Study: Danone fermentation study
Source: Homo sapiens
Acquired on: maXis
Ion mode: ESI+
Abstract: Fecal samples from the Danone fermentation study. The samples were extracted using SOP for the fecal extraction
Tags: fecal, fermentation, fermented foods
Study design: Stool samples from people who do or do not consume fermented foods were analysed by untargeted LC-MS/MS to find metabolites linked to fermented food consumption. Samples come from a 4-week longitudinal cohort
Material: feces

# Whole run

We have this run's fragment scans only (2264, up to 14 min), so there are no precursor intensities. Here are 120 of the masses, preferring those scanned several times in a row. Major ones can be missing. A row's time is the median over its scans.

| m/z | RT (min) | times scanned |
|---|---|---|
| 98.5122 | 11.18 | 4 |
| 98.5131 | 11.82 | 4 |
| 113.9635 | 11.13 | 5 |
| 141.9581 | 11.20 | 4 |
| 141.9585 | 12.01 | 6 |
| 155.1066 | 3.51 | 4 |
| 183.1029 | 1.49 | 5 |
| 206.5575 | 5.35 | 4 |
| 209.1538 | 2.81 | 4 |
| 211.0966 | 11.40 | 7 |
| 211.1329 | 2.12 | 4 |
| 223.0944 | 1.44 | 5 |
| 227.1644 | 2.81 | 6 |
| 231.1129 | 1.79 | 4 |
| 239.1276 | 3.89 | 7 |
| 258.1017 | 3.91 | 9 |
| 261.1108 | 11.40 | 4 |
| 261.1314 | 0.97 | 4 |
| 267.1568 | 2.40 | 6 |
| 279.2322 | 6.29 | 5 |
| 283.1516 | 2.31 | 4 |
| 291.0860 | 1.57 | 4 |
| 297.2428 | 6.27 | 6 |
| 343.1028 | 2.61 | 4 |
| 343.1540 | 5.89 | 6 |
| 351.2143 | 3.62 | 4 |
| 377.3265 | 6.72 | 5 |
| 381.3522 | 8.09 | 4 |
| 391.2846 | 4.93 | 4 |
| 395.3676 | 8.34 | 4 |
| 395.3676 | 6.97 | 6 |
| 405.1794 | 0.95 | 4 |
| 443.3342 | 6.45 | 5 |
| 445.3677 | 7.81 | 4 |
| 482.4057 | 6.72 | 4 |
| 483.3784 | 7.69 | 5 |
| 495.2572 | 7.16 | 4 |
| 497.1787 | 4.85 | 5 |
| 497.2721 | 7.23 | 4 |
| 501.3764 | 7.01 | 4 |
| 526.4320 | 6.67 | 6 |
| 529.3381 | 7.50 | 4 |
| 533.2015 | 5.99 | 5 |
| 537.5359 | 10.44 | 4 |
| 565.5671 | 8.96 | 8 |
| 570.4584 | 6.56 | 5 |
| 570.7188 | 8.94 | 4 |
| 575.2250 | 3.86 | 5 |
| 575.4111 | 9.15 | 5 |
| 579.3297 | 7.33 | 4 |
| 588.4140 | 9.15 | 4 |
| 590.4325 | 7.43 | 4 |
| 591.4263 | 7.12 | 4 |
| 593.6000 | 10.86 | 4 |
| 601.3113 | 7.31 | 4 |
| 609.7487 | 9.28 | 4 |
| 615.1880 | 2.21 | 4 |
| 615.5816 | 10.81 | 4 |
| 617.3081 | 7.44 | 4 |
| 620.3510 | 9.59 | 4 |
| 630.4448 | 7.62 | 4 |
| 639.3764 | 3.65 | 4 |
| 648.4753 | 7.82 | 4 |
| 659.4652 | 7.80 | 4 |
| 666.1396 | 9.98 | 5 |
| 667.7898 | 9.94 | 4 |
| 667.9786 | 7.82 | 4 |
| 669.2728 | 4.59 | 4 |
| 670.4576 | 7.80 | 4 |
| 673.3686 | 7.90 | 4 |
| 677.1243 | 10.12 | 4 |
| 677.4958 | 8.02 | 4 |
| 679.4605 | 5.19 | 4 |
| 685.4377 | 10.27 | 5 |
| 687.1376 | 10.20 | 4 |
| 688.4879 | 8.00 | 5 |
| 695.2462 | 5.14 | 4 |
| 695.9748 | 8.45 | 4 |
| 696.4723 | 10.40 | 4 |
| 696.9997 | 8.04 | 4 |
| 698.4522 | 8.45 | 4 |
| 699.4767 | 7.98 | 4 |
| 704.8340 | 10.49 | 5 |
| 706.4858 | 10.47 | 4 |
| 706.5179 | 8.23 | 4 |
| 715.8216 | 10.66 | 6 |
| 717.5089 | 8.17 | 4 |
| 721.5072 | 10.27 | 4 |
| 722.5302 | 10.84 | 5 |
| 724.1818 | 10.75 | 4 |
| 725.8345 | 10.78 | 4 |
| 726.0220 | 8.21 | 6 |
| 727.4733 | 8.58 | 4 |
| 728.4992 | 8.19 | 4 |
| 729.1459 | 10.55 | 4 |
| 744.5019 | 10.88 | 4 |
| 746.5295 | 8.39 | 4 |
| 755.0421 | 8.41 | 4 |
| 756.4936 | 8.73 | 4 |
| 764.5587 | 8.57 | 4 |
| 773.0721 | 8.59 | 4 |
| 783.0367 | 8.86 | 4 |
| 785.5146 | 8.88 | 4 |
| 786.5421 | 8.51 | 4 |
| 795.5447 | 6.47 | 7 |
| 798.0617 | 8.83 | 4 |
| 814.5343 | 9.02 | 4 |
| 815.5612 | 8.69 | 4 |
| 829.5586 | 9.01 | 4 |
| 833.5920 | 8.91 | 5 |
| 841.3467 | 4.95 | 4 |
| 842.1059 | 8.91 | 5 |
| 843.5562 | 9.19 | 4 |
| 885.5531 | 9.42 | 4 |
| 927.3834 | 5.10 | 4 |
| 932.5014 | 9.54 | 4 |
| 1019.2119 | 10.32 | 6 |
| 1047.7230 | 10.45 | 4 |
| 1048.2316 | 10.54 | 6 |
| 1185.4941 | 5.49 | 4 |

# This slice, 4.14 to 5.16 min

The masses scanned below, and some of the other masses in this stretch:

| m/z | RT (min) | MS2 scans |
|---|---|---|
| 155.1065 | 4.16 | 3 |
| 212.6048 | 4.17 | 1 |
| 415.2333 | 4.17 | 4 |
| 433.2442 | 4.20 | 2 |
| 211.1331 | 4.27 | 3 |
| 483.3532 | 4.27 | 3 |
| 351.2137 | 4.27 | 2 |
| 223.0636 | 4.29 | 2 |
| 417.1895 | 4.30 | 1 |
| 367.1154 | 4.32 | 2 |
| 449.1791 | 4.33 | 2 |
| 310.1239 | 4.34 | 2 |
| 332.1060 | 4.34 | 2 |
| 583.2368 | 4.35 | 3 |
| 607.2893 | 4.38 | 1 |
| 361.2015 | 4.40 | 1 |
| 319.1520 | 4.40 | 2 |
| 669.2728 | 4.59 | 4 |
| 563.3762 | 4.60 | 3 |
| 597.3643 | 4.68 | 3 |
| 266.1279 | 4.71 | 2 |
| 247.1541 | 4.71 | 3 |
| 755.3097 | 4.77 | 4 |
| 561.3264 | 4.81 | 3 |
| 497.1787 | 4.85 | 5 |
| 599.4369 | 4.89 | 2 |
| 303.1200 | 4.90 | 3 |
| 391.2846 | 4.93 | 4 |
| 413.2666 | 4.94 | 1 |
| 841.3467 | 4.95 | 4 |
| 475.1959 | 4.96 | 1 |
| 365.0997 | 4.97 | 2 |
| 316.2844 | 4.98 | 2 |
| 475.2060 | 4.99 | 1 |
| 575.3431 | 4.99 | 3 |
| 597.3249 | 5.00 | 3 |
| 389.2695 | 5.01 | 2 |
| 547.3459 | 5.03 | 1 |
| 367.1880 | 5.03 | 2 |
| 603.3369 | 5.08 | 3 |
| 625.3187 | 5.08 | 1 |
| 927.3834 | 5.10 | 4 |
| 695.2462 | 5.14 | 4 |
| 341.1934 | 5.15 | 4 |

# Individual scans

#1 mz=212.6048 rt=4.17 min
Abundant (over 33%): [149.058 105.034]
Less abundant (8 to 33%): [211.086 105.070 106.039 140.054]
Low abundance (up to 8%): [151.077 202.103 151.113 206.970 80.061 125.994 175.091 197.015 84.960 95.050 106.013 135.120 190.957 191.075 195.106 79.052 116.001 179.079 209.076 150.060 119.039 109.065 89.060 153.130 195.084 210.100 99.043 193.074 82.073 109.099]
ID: No confident formula. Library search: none.

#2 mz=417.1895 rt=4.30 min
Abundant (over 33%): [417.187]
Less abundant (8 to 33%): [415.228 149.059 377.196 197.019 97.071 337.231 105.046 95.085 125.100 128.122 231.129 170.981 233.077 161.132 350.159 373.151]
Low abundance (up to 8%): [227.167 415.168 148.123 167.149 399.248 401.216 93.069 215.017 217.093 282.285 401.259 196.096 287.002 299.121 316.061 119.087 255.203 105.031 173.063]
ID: Ion formula probably C21H30NaO7+. A better scan would help confirm this.

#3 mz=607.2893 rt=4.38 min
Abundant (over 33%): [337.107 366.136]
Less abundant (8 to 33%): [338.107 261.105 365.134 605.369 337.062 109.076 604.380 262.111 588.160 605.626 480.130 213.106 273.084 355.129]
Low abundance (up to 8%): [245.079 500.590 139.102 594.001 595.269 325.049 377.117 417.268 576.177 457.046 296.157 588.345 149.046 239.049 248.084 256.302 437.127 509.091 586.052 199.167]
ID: Ion formula probably C33H44NaO9+. A better scan would help confirm this.

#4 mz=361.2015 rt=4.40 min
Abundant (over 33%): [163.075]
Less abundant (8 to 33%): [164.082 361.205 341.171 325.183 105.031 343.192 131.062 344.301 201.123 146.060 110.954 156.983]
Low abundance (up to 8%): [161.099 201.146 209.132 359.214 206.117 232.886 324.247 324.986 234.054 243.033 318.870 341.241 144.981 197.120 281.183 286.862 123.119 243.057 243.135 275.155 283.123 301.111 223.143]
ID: Ion formula probably C21H29O5+. (p = 0.57).
Peak assignments:
  163.075 C10H11O2+
  164.082 C10H12O2+•
  209.132 C16H17+
  361.205 C21H29O5+ (precursor)

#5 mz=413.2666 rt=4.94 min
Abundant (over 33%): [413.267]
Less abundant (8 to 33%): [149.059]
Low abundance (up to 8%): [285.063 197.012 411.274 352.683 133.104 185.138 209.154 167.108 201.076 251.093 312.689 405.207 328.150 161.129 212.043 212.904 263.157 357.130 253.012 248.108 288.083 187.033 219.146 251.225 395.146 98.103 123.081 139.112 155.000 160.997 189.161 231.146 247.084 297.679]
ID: Ion formula probably C24H38NaO4+. A better scan would help confirm this.

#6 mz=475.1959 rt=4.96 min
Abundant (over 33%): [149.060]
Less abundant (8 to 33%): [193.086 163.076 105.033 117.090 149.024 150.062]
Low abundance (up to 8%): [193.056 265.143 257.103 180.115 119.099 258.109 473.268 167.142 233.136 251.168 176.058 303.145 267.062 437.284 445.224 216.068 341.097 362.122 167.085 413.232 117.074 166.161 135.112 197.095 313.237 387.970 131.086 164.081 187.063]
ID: Ion formula probably C25H31O9+. (p = 0.73).
Peak assignments:
  105.033 C7H5O+
  149.024 C8H5O3+
  149.060 C9H9O2+
  163.076 C10H11O2+
  167.142 C11H19O+
  193.086 C11H13O3+
  257.103 C12H17O6+
  265.143 C15H21O4+
  303.145 C14H23O7+

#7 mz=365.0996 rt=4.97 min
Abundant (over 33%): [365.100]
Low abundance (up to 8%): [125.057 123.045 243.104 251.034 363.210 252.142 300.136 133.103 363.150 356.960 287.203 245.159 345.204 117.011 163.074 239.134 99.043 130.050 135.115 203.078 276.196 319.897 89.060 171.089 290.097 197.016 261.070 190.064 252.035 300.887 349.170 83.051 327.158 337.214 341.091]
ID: Ion formula probably C19H18NaO6+.

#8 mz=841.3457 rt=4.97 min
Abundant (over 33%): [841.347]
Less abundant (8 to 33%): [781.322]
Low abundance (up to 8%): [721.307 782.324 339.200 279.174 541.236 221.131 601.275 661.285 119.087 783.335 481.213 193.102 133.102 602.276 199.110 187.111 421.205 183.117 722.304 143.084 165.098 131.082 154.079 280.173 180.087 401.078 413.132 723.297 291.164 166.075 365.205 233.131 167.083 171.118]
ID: Ion formula probably C38H58NaO19+. A better scan would help confirm this. (p = 0.78).
Peak assignments:
  133.102 C10H13+
  171.118 C13H15+
  183.117 C14H15+
  187.111 C13H15O+
  193.102 C15H13+
  199.110 C12H16NaO+
  221.131 C17H17+
  279.174 C20H23O+
  339.200 C15H31O8+
  413.132 C33H17+
  481.213 C17H37O15+
  661.285 C32H46NaO13+
  781.322 C36H54NaO17+
  841.347 C38H58NaO19+ (precursor)

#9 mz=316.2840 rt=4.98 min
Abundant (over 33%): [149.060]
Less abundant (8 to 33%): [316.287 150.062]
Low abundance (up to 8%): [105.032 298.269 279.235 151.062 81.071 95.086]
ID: Ion formula probably C18H38NO3+. A better scan would help confirm this.

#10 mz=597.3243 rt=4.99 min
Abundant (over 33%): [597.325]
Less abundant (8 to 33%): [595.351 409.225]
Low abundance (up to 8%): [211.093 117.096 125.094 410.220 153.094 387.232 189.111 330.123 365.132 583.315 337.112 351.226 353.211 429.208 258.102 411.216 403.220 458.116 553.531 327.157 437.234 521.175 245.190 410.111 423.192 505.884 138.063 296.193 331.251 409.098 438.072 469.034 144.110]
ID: Composition C29H50NaO11+; not identified further. A better scan would help confirm this.

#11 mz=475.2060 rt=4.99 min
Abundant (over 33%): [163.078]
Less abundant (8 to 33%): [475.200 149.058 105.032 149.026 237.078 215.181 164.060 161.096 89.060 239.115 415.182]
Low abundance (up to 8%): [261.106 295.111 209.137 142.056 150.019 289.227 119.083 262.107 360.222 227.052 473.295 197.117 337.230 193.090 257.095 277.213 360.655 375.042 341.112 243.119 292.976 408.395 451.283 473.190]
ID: Low-mass fragments fit 89.060 C4H9O2+. No confident formula. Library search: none.

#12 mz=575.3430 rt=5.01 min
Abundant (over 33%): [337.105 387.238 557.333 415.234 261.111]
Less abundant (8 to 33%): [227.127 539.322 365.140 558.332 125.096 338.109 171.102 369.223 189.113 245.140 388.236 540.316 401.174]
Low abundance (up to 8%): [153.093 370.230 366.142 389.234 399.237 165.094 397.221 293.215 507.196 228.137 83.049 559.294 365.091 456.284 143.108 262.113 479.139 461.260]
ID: Composition C29H51O11+; not identified further. (p = 0.98).
Peak assignments:
  83.049 C5H7O+
  125.096 C8H13O+
  171.102 C9H15O3+
  189.113 C9H17O4+
  227.127 C12H19O4+
  261.111 C15H17O4+
  387.238 C20H35O7+
  397.221 C21H33O7+
  399.237 C21H35O7+
  415.234 C21H35O8+
  539.322 C29H47O9+
  557.333 C29H49O10+

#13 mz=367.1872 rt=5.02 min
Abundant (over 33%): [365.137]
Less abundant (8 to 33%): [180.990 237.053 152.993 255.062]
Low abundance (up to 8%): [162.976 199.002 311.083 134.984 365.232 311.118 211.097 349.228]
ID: Ion formula probably C16H32O7P+. A better scan would help confirm this. Much of the strong signal is not assigned to this ion.

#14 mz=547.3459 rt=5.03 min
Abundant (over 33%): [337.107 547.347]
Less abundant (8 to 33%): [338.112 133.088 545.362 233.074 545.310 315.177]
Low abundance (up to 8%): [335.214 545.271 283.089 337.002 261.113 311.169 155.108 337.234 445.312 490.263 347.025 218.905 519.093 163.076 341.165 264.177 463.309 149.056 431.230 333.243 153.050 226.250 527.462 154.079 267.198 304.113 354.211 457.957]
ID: Ion formula probably C28H51O10+. A better scan would help confirm this. Much of the strong signal is not assigned to this ion.

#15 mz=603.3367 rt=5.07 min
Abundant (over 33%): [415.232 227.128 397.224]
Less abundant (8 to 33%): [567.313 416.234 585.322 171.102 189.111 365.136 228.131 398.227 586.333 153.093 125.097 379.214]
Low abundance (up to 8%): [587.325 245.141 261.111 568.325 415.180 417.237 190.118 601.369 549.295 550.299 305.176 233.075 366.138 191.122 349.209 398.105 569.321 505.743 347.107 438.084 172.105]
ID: Ion formula probably C30H51O12+.
Peak assignments:
  125.097 C8H13O+
  171.102 C9H15O3+
  227.128 C12H19O4+
  261.111 C15H17O4+
  397.224 C21H33O7+
  415.180 C16H31O12+
  415.232 C21H35O8+
  567.313 C30H47O10+
  586.333 C30H50O11+•

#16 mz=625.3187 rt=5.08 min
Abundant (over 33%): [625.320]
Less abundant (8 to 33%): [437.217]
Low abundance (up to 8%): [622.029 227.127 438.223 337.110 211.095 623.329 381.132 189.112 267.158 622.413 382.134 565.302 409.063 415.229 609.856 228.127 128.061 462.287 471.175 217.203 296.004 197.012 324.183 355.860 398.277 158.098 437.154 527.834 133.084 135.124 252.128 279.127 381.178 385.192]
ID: Ion formula probably C30H50NaO12+. A better scan would help confirm this. (p = 0.80).
Peak assignments:
  189.112 C9H17O4+
  211.095 C9H16NaO4+
  227.127 C12H19O4+
  267.158 C15H23O4+
  337.110 C11H22NaO10+
  415.229 C19H36NaO8+
  437.217 C23H33O8+
  565.302 C30H45O10+
  625.320 C30H50NaO12+ (precursor)
Chance of each structure for C30H50O12 [M+Na]+:
  CC(CC(=O)O)OC1OC(COC(=O)C(C)(C)C)C(OC(=O)C(C)(C)C)C(OC(=O)C(C)(C)C)C1OC(=O)C(C)(C)C: 0.14
  none of these: 0.86

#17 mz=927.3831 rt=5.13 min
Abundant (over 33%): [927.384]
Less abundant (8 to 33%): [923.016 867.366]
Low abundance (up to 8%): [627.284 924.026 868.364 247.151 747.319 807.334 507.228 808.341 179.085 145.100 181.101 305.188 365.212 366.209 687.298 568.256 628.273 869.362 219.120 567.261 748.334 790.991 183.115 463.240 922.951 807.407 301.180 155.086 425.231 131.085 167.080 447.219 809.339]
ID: Mass differences fit C6H12O6 to 747.319. Low-mass fragments fit 131.085 C10H11+. No confident formula. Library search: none.

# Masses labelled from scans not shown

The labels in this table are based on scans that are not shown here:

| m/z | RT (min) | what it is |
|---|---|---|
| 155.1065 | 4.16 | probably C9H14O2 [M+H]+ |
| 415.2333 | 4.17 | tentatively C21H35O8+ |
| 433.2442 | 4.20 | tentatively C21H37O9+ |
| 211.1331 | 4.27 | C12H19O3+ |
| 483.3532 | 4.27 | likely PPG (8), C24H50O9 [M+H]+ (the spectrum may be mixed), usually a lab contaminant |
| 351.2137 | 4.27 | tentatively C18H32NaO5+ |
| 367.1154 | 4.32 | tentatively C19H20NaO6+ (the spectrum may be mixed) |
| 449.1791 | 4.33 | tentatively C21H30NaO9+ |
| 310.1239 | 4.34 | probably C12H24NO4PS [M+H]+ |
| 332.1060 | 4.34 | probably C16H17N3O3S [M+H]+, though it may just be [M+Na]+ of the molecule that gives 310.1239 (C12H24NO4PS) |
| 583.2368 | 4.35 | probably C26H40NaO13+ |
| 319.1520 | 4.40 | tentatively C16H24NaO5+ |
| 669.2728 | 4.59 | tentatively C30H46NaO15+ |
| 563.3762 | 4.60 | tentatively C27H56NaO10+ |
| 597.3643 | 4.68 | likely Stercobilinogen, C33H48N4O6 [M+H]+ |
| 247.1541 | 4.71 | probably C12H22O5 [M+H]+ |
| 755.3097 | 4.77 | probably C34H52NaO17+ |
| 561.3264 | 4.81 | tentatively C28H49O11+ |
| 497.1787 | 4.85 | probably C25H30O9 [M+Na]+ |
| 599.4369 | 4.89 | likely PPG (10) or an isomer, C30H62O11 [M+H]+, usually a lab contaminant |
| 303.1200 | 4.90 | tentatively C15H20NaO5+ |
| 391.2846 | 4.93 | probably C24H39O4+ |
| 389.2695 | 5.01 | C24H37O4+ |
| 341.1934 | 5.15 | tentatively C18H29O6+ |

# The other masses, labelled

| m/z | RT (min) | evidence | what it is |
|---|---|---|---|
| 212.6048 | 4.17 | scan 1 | unassigned |
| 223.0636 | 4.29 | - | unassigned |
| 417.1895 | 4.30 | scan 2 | tentatively C21H30NaO7+ |
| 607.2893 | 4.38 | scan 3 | tentatively C33H44NaO9+ |
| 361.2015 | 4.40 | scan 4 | tentatively C21H29O5+ |
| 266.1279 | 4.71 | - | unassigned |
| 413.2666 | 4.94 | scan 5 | tentatively C24H38NaO4+ |
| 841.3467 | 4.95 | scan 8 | tentatively C38H58NaO19+ |
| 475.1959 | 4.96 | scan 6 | tentatively C25H31O9+ |
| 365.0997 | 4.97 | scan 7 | tentatively C19H18NaO6+ |
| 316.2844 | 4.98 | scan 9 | tentatively C18H38NO3+ |
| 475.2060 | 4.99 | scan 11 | unassigned |
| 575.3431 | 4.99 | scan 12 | C29H51O11+ |
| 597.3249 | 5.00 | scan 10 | probably C29H50NaO11+ |
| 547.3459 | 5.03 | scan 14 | tentatively C28H51O10+ (the spectrum may be mixed) |
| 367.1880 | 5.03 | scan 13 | tentatively C16H32O7P+ (the spectrum may be mixed) |
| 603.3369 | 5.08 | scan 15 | tentatively C30H51O12+ |
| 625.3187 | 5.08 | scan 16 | tentatively C30H50NaO12+ |
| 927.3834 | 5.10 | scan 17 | unassigned |
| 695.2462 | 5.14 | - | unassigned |